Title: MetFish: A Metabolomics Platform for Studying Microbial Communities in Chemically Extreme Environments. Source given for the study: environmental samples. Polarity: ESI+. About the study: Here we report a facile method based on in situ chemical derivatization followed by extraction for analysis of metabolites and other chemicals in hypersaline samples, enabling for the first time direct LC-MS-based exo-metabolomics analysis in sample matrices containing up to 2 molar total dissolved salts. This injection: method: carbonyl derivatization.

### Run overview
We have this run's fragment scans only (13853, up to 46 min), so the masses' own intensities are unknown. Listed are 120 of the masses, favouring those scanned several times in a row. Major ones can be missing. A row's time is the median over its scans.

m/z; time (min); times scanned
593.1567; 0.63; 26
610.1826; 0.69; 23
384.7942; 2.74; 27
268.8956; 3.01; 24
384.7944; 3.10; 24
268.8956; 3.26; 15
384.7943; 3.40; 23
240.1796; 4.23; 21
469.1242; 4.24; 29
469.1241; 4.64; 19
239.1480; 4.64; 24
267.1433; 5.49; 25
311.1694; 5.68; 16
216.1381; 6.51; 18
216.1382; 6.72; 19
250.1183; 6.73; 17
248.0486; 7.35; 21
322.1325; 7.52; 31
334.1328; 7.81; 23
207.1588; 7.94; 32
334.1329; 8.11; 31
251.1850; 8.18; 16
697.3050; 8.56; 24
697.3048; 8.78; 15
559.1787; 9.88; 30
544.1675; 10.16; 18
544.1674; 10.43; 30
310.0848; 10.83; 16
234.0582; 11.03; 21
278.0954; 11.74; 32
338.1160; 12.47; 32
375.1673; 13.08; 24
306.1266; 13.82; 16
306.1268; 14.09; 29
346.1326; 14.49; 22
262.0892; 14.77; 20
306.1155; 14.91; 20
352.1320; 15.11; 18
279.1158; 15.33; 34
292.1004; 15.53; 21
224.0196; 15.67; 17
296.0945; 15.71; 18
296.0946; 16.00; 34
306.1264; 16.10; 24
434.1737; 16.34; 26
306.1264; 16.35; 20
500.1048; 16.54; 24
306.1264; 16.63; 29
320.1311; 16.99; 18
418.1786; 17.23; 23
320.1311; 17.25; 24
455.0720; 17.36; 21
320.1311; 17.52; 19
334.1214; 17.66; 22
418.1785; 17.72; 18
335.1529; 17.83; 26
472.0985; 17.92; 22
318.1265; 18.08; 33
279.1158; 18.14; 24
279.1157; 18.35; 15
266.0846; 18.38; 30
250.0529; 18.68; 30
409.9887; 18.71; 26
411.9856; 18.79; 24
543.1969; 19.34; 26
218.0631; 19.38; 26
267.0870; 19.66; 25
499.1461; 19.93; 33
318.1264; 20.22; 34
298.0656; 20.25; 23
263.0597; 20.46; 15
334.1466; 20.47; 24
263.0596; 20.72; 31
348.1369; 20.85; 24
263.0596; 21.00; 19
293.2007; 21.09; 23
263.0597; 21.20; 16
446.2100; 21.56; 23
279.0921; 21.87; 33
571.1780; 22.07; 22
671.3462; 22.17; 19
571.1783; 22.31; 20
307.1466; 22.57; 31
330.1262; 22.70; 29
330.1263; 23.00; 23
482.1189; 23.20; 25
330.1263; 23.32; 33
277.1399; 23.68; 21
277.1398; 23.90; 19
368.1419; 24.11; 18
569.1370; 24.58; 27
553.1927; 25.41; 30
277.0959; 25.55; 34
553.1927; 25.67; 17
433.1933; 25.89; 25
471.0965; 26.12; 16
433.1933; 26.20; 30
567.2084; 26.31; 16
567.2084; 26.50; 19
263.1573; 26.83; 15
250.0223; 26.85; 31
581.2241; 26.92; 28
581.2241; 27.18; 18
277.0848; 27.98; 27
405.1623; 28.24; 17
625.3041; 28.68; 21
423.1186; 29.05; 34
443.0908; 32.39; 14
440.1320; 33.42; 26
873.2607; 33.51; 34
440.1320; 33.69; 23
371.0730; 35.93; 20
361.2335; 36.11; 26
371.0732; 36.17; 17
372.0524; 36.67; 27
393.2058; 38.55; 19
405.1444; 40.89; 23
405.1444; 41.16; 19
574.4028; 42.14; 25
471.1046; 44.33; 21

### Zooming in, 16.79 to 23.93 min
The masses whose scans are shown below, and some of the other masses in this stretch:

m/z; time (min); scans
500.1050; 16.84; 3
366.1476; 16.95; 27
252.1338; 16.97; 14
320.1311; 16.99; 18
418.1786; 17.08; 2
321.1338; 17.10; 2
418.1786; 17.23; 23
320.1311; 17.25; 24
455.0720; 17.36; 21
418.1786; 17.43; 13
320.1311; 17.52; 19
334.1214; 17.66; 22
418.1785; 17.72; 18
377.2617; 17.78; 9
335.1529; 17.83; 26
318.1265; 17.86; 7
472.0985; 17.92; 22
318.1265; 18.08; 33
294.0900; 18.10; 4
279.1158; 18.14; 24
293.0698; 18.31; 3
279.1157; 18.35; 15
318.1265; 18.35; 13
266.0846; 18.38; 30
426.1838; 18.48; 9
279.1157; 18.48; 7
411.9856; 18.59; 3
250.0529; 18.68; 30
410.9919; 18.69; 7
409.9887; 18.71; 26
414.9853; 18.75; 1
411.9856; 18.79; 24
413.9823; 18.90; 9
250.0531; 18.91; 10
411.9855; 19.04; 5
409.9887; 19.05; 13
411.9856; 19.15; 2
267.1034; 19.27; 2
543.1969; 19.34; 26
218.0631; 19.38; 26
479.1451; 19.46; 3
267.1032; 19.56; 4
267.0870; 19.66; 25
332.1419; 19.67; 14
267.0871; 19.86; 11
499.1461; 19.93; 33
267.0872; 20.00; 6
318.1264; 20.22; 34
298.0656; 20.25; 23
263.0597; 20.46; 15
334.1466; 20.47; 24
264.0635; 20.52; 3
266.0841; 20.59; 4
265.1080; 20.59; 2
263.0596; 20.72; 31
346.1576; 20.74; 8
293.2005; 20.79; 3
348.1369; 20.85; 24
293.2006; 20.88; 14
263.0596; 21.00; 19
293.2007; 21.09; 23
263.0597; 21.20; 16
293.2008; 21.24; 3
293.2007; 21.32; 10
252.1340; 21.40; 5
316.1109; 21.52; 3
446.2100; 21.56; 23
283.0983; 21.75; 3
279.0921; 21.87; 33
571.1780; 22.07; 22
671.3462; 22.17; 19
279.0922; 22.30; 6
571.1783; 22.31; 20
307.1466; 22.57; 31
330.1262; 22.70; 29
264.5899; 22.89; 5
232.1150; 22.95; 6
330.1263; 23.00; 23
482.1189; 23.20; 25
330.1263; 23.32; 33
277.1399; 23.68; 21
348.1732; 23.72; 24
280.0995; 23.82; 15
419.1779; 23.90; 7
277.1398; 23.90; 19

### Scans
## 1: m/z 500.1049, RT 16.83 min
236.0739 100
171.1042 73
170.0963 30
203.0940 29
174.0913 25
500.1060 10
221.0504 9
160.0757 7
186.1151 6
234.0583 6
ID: Ion formula probably C22H22N5O5S2+. (p = 0.76).
Peak assignments:
  500.1060 precursor
  160.0757 C10H10NO+

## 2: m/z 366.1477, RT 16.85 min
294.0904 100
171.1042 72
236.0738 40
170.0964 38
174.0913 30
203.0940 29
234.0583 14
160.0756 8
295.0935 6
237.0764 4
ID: Ion C17H24N3O4S+, likely [M+H]+ of C17H23N3O4S; structure open. (p = 0.87).
Peak assignments:
  294.0904 C13H16N3O3S+ loss of C4H8O
  234.0583 C12H12NO2S+
  160.0756 C10H10NO+

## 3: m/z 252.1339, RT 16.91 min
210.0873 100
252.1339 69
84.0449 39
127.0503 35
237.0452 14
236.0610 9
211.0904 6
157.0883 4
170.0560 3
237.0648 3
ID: Ion formula probably C12H18N3O3+. (p = 0.70).
Ranked candidates for C12H17N3O3 [M+H]+:
  15% 1,3-bis(prop-2-enyl)-5-propyl-1,3,5-triazinane-2,4,6-trione, C=CCn1c(=O)n(CC=C)c(=O)n(CCC)c1=O
  13% 2,4-bis(prop-2-enoxy)-6-propoxy-1,3,5-triazine, C=CCOc1nc(OCC=C)nc(OCCC)n1
  7% C=CCn1c(=O)n(CC=C)c(=O)n(C(C)C)c1=O
  65% something else
Peak assignments:
  252.1339 precursor
  210.0873 C9H12N3O3+ loss of C3H6
  127.0503 C5H7N2O2+
  84.0449 C4H6NO+

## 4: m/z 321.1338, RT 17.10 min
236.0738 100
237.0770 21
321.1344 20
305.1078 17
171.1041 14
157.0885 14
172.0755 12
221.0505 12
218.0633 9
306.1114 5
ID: Ion C17H22NO3S+, likely [M+H]+ of C17H21NO3S; structure open. What was isolated is the M+1 isotope of that ion. (p = 0.90)

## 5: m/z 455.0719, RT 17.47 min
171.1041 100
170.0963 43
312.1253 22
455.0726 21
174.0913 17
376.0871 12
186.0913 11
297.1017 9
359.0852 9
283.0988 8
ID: Ion formula probably C22H19N2O5S2+. (p = 0.50).
Peak assignments:
  455.0726 precursor
  359.0852 C21H15N2O2S+ loss of CH4O3S
  297.1017 C20H13N2O+
  283.0988 C17H15O4+
  186.0913 C12H12NO+

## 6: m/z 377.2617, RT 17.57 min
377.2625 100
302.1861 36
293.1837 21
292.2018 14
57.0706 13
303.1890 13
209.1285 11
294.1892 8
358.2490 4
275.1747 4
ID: Likely CC(C)(C)C(=O)Nc1cc(NC(=O)C(C)(C)C)cc(NC(=O)C(C)(C)C)c1 (C21H33N3O3, [M+H]+). What was isolated is the M+1 isotope of that ion. (p = 0.71)

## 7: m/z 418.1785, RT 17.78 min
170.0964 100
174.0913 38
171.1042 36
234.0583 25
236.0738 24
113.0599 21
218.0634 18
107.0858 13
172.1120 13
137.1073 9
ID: Ion C21H28N3O4S+, likely [M+H]+ of C21H27N3O4S; structure open. (p = 0.98). Likely class: Naphthalenes.
Peak assignments:
  234.0583 C12H12NO2S+
  218.0634 C12H12NOS+
  172.1120 C12H14N+
  137.1073 C8H13N2+
  113.0599 C6H9O2+
  107.0858 C8H11+

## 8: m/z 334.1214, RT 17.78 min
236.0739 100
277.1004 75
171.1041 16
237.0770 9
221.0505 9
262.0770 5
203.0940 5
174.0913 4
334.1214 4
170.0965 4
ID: Ion C16H20N3O3S+, likely [M+H]+ of C16H19N3O3S; structure open. (p = 0.91).
Peak assignments:
  334.1214 precursor
  277.1004 C14H17N2O2S+ loss of C2H3NO

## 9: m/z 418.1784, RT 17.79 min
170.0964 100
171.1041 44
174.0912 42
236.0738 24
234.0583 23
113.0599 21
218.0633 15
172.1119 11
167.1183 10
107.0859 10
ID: Ion C21H28N3O4S+, likely [M+H]+ of C21H27N3O4S; structure open. (p = 0.98).
Peak assignments:
  234.0583 C12H12NO2S+
  218.0633 C12H12NOS+
  172.1119 C12H14N+
  167.1183 C9H15N2O+
  113.0599 C6H9O2+
  107.0859 C8H11+

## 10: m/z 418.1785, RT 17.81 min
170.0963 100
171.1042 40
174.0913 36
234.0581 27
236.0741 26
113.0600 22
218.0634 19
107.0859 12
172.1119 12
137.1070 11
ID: Ion C21H28N3O4S+, likely [M+H]+ of C21H27N3O4S; structure open. (p = 0.98).
Peak assignments:
  234.0581 C12H12NO2S+
  218.0634 C12H12NOS+
  172.1119 C12H14N+
  137.1070 C8H13N2+
  113.0600 C6H9O2+
  107.0859 C8H11+

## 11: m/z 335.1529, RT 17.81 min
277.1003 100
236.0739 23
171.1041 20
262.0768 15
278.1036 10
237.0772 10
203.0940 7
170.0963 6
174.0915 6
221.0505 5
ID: Ion formula C16H23N4O2S+; adduct and structure open. This ion alone may not settle the call. (p = 0.90).
Peak assignments:
  277.1003 C14H17N2O2S+ loss of C2H6N2
  221.0505 C9H9N4OS+
  203.0940 C10H11N4O+

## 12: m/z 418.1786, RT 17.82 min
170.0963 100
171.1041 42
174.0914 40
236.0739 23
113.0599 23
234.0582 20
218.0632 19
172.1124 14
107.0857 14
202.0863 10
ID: Ion C21H28N3O4S+, likely [M+H]+ of C21H27N3O4S; structure open. (p = 0.98).
Peak assignments:
  234.0582 C12H12NO2S+
  202.0863 C12H12NO2+
  172.1124 C12H14N+
  113.0599 C6H9O2+
  107.0857 C8H11+

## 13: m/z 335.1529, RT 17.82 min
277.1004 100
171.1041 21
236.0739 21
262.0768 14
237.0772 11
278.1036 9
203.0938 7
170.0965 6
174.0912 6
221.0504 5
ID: Ion formula C16H23N4O2S+; adduct and structure open. This ion alone may not settle the call. (p = 0.92).
Peak assignments:
  277.1004 C14H17N2O2S+ loss of C2H6N2
  221.0504 C9H9N4OS+
  203.0938 C10H11N4O+

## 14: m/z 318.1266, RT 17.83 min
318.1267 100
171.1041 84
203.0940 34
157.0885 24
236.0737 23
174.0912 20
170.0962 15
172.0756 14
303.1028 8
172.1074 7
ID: Ion C16H20N3O2S+, likely [M+H]+ of C16H19N3O2S; structure open. (p = 0.98).
Peak assignments:
  318.1267 precursor
  172.0756 C11H10NO+

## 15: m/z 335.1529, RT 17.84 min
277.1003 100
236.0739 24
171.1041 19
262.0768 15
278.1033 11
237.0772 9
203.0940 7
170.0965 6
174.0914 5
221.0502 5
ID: Appears at about the same time as scan 14, and together they fit one molecule, C16H19N3O2S, as [M+H]+ there and [M+NH4]+ here. So this ion is probably C16H23N4O2S+.
Peak assignments:
  277.1003 C14H17N2O2S+ loss of C2H6N2
  221.0502 C9H9N4OS+
  203.0940 C10H11N4O+

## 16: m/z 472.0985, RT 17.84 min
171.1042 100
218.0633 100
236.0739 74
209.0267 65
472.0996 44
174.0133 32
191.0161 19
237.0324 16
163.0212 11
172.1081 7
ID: Ion formula probably C22H22N3O5S2+. (p = 0.69).
Peak assignments:
  472.0996 precursor
  218.0633 C12H12NOS+
  209.0267 C10H9O3S+
  191.0161 C10H7O2S+
  163.0212 C9H7OS+

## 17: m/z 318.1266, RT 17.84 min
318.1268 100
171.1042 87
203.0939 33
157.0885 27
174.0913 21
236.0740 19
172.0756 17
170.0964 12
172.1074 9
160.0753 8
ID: Ion C16H20N3O2S+, likely [M+H]+ of C16H19N3O2S; structure open. (p = 0.98).
Peak assignments:
  318.1268 precursor
  172.0756 C11H10NO+
  160.0753 C10H10NO+

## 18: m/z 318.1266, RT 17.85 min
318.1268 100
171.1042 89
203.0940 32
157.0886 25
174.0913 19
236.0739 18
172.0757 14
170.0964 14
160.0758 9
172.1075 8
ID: Ion C16H20N3O2S+, likely [M+H]+ of C16H19N3O2S; structure open. (p = 0.98).
Peak assignments:
  318.1268 precursor
  172.0757 C11H10NO+
  160.0758 C10H10NO+

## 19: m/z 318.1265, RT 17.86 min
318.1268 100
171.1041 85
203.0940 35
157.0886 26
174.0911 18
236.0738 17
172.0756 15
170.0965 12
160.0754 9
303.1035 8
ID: Ion C16H20N3O2S+, likely [M+H]+ of C16H19N3O2S; structure open. (p = 0.98).
Peak assignments:
  318.1268 precursor
  172.0756 C11H10NO+
  160.0754 C10H10NO+

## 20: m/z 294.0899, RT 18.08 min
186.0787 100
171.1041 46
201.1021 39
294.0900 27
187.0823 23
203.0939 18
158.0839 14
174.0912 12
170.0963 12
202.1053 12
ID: Ion C13H16N3O3S+, likely [M+H]+ of C13H15N3O3S; structure open. (p = 0.90).
Peak assignments:
  294.0900 precursor
  201.1021 C12H13N2O+ loss of CH3NO2S

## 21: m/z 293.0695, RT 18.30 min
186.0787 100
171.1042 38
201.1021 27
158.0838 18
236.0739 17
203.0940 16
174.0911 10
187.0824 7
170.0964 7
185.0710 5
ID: Ion formula probably C12H13N4O3S+. (p = 0.61).
Peak assignments:
  203.0940 C10H11N4O+ loss of C2H2O2S
  201.1021 C12H13N2O+ loss of N2O2S
  185.0710 C11H9N2O+

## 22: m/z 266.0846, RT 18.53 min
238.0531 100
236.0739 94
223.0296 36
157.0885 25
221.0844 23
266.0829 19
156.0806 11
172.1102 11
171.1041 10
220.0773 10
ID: Ion formula probably C13H16NO3S+. (p = 0.79).
Peak assignments:
  266.0829 precursor
  238.0531 C11H12NO3S+ loss of C2H4
  156.0806 C11H10N+

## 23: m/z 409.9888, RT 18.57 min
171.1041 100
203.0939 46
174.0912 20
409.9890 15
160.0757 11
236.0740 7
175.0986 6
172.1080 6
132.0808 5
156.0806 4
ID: Ion C14H15Cl3N3O3S+, likely [M+H]+ of C14H14Cl3N3O3S; structure open. (p = 0.74).
Ranked candidates for C14H14Cl3N3O3S [M+H]+:
  20% CN(C)c1cccc2c(S(=O)(=O)NNC(=O)C(Cl)(Cl)Cl)cccc12 (in silico)
  80% something else
Peak assignments:
  409.9890 precursor
  160.0757 C10H10NO+
  132.0808 C9H10N+

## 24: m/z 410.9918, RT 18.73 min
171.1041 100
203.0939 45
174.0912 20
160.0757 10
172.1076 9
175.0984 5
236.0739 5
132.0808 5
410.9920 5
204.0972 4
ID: Ion formula probably C14H15Cl3N3O3S+. What was isolated is the M+1 isotope of that ion. (p = 0.71)

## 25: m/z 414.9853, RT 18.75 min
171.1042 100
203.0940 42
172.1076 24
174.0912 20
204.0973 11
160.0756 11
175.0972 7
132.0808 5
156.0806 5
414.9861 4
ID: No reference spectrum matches. Formula candidates: C12H17BrKN4O3S+ 0.36.

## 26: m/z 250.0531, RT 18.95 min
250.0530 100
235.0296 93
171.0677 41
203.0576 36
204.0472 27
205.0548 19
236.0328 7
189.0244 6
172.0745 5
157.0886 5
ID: Ion C12H12NO3S+, likely [M+H]+ of C12H11NO3S; structure open. (p = 0.89).
Peak assignments:
  250.0530 precursor
  204.0472 C11H10NOS+ loss of CH2O2
  172.0745 C11H10NO+ loss of CH2O2S

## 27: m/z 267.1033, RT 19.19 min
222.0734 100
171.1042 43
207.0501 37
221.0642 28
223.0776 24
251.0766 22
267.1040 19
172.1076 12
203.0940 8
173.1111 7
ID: Ion formula probably C15H12FN4+.

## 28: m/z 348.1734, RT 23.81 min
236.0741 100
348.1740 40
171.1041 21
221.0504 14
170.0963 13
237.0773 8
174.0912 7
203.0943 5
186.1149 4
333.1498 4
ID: Ion C18H26N3O2S+, likely [M+H]+ of C18H25N3O2S; structure open. (p = 0.89)

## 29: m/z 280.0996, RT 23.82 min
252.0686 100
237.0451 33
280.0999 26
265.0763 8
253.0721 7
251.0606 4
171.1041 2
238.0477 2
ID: [M+H]+ of C14H17NO3S; best candidate, uncertain: ethyl 5-(dimethylamino)naphthalene-1-sulfonate, CCOS(=O)(=O)c1cccc2c(N(C)C)cccc12. (p = 0.67).
Ranked candidates for C14H17NO3S [M+H]+:
  67% ethyl 5-(dimethylamino)naphthalene-1-sulfonate, CCOS(=O)(=O)c1cccc2c(N(C)C)cccc12
  33% something else
Peak assignments:
  280.0999 precursor
  252.0686 C12H14NO3S+ loss of C2H4

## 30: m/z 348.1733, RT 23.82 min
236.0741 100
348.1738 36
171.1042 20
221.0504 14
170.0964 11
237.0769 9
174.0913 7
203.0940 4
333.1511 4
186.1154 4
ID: Ion C18H26N3O2S+, likely [M+H]+ of C18H25N3O2S; structure open. (p = 0.89)

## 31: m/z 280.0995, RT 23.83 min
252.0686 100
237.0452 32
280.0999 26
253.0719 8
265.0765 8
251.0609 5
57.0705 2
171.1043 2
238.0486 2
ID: [M+H]+ of C14H17NO3S; best candidate, uncertain: ethyl 5-(dimethylamino)naphthalene-1-sulfonate, CCOS(=O)(=O)c1cccc2c(N(C)C)cccc12. (p = 0.67).
Ranked candidates for C14H17NO3S [M+H]+:
  67% ethyl 5-(dimethylamino)naphthalene-1-sulfonate, CCOS(=O)(=O)c1cccc2c(N(C)C)cccc12
  33% something else
Peak assignments:
  280.0999 precursor
  252.0686 C12H14NO3S+ loss of C2H4

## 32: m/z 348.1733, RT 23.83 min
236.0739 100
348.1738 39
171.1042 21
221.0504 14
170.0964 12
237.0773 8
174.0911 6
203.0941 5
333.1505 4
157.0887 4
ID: Ion C18H26N3O2S+, likely [M+H]+ of C18H25N3O2S; structure open. (p = 0.89)

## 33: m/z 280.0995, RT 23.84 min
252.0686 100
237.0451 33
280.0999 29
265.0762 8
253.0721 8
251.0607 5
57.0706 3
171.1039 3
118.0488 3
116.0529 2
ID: [M+H]+ of C14H17NO3S; best candidate, uncertain: ethyl 5-(dimethylamino)naphthalene-1-sulfonate, CCOS(=O)(=O)c1cccc2c(N(C)C)cccc12. (p = 0.67).
Ranked candidates for C14H17NO3S [M+H]+:
  67% ethyl 5-(dimethylamino)naphthalene-1-sulfonate, CCOS(=O)(=O)c1cccc2c(N(C)C)cccc12
  33% something else
Peak assignments:
  280.0999 precursor
  252.0686 C12H14NO3S+ loss of C2H4

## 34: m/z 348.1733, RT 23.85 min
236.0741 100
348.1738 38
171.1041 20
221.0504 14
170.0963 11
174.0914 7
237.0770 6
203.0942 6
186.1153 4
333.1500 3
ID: Ion C18H26N3O2S+, likely [M+H]+ of C18H25N3O2S; structure open. (p = 0.89) Likely class: Naphthalenes.

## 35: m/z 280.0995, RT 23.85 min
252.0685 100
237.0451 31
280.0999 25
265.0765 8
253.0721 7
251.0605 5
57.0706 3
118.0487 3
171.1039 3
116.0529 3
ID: [M+H]+ of C14H17NO3S; best candidate, uncertain: ethyl 5-(dimethylamino)naphthalene-1-sulfonate, CCOS(=O)(=O)c1cccc2c(N(C)C)cccc12. (p = 0.67).
Ranked candidates for C14H17NO3S [M+H]+:
  67% ethyl 5-(dimethylamino)naphthalene-1-sulfonate, CCOS(=O)(=O)c1cccc2c(N(C)C)cccc12
  33% something else
Peak assignments:
  280.0999 precursor
  252.0685 C12H14NO3S+ loss of C2H4

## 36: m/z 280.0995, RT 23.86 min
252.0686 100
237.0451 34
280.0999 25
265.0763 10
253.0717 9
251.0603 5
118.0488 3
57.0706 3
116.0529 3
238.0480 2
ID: [M+H]+ of C14H17NO3S; best candidate, uncertain: ethyl 5-(dimethylamino)naphthalene-1-sulfonate, CCOS(=O)(=O)c1cccc2c(N(C)C)cccc12. (p = 0.67). Likely class: Naphthalenes.
Ranked candidates for C14H17NO3S [M+H]+:
  67% ethyl 5-(dimethylamino)naphthalene-1-sulfonate, CCOS(=O)(=O)c1cccc2c(N(C)C)cccc12
  33% something else
Peak assignments:
  280.0999 precursor
  252.0686 C12H14NO3S+ loss of C2H4

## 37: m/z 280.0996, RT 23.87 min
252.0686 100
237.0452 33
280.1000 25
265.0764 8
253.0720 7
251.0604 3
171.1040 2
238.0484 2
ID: [M+H]+ of C14H17NO3S; best candidate, uncertain: ethyl 5-(dimethylamino)naphthalene-1-sulfonate, CCOS(=O)(=O)c1cccc2c(N(C)C)cccc12. (p = 0.67).
Ranked candidates for C14H17NO3S [M+H]+:
  67% ethyl 5-(dimethylamino)naphthalene-1-sulfonate, CCOS(=O)(=O)c1cccc2c(N(C)C)cccc12
  33% something else
Peak assignments:
  280.1000 precursor
  252.0686 C12H14NO3S+ loss of C2H4

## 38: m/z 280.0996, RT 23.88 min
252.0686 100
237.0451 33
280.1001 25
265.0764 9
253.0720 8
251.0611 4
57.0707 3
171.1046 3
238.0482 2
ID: [M+H]+ of C14H17NO3S; best candidate, uncertain: ethyl 5-(dimethylamino)naphthalene-1-sulfonate, CCOS(=O)(=O)c1cccc2c(N(C)C)cccc12. (p = 0.67).
Ranked candidates for C14H17NO3S [M+H]+:
  67% ethyl 5-(dimethylamino)naphthalene-1-sulfonate, CCOS(=O)(=O)c1cccc2c(N(C)C)cccc12
  33% something else
Peak assignments:
  280.1001 precursor
  252.0686 C12H14NO3S+ loss of C2H4

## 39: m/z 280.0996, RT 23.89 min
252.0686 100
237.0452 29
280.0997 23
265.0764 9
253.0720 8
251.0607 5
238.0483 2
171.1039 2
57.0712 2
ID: [M+H]+ of C14H17NO3S; best candidate, uncertain: ethyl 5-(dimethylamino)naphthalene-1-sulfonate, CCOS(=O)(=O)c1cccc2c(N(C)C)cccc12. (p = 0.67). Likely class: Naphthalenes.
Ranked candidates for C14H17NO3S [M+H]+:
  67% ethyl 5-(dimethylamino)naphthalene-1-sulfonate, CCOS(=O)(=O)c1cccc2c(N(C)C)cccc12
  33% something else
Peak assignments:
  280.0997 precursor
  252.0686 C12H14NO3S+ loss of C2H4

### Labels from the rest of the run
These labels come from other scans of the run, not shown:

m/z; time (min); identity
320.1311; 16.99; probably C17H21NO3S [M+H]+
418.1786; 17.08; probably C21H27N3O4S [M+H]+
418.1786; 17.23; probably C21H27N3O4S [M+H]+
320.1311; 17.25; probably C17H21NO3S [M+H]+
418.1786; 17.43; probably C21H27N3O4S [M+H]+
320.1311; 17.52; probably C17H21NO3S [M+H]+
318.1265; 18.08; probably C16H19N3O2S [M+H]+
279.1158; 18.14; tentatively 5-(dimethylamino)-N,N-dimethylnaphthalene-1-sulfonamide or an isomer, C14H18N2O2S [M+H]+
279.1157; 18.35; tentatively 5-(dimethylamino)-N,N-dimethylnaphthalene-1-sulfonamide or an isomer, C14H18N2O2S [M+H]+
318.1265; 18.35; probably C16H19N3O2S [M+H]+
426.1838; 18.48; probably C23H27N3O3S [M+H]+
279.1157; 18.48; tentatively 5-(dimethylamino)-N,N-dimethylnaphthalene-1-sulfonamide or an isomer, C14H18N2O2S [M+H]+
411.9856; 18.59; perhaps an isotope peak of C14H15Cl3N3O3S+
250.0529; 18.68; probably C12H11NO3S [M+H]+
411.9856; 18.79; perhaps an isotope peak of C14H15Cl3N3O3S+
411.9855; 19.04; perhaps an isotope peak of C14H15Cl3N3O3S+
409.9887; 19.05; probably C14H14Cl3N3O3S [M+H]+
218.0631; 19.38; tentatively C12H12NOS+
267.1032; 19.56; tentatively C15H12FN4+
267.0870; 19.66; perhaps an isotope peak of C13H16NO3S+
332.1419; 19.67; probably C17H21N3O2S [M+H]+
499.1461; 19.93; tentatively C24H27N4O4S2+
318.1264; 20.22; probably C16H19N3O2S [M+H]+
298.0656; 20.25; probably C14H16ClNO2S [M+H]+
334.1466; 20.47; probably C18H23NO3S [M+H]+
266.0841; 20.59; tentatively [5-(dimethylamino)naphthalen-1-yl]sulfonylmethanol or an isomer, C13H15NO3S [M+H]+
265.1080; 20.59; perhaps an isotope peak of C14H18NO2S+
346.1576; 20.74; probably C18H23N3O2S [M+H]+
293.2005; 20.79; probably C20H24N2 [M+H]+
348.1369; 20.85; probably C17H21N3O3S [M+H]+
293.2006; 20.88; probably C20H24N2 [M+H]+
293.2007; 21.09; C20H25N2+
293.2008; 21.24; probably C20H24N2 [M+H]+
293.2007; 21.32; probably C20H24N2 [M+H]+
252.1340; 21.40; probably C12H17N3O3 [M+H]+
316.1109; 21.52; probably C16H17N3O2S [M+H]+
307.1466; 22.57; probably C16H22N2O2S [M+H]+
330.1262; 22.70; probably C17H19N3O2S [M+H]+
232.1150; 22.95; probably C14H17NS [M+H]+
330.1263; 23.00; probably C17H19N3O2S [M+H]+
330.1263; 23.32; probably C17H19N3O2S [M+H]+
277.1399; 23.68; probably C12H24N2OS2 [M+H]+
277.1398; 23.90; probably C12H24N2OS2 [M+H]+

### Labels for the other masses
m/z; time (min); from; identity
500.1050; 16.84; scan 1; tentatively C22H22N5O5S2+
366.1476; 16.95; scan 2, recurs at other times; probably C17H23N3O4S [M+H]+ (perhaps background, or a peak's tail)
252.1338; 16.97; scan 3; tentatively C12H18N3O3+
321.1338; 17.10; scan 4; perhaps an isotope peak of C17H22NO3S+
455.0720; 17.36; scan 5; tentatively C22H19N2O5S2+
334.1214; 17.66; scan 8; probably C16H19N3O3S [M+H]+
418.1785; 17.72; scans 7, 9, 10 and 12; probably C21H27N3O4S [M+H]+
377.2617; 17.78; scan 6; perhaps an isotope peak of C21H34N3O3+
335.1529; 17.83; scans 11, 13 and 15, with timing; probably [M+NH4]+ of the molecule that gives 318.1265 (C16H19N3O2S)
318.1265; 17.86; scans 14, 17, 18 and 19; probably C16H19N3O2S [M+H]+
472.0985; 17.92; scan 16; tentatively C22H22N3O5S2+
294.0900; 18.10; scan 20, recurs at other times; probably C13H15N3O3S [M+H]+ (perhaps background, or a peak's tail)
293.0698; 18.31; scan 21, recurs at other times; tentatively C12H13N4O3S+ (perhaps background, or a peak's tail)
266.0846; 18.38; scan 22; tentatively C13H16NO3S+
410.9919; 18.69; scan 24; perhaps an isotope peak of C14H15Cl3N3O3S+
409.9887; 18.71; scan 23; probably C14H14Cl3N3O3S [M+H]+
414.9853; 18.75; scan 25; not assigned
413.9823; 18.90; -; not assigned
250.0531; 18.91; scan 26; probably C12H11NO3S [M+H]+
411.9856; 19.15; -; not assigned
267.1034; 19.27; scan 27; tentatively C15H12FN4+
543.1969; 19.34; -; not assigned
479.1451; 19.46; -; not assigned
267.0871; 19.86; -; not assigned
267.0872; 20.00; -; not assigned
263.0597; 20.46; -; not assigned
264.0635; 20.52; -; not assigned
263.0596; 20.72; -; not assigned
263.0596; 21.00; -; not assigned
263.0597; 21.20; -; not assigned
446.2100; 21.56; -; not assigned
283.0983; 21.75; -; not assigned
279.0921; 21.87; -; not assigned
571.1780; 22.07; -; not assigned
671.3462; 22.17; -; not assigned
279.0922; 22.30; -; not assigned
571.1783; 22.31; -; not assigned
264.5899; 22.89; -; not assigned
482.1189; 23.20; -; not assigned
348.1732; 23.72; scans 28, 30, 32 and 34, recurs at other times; probably C18H25N3O2S [M+H]+ (perhaps background, or a peak's tail)
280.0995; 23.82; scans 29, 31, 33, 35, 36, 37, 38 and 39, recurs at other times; tentatively ethyl 5-(dimethylamino)naphthalene-1-sulfonate, C14H17NO3S [M+H]+ (perhaps background, or a peak's tail)
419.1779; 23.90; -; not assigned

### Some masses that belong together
- At 17.86 min, 2 masses probably come from one molecule, C16H19N3O2S: 318.1265 [M+H]+ and 335.1529 [M+NH4]+.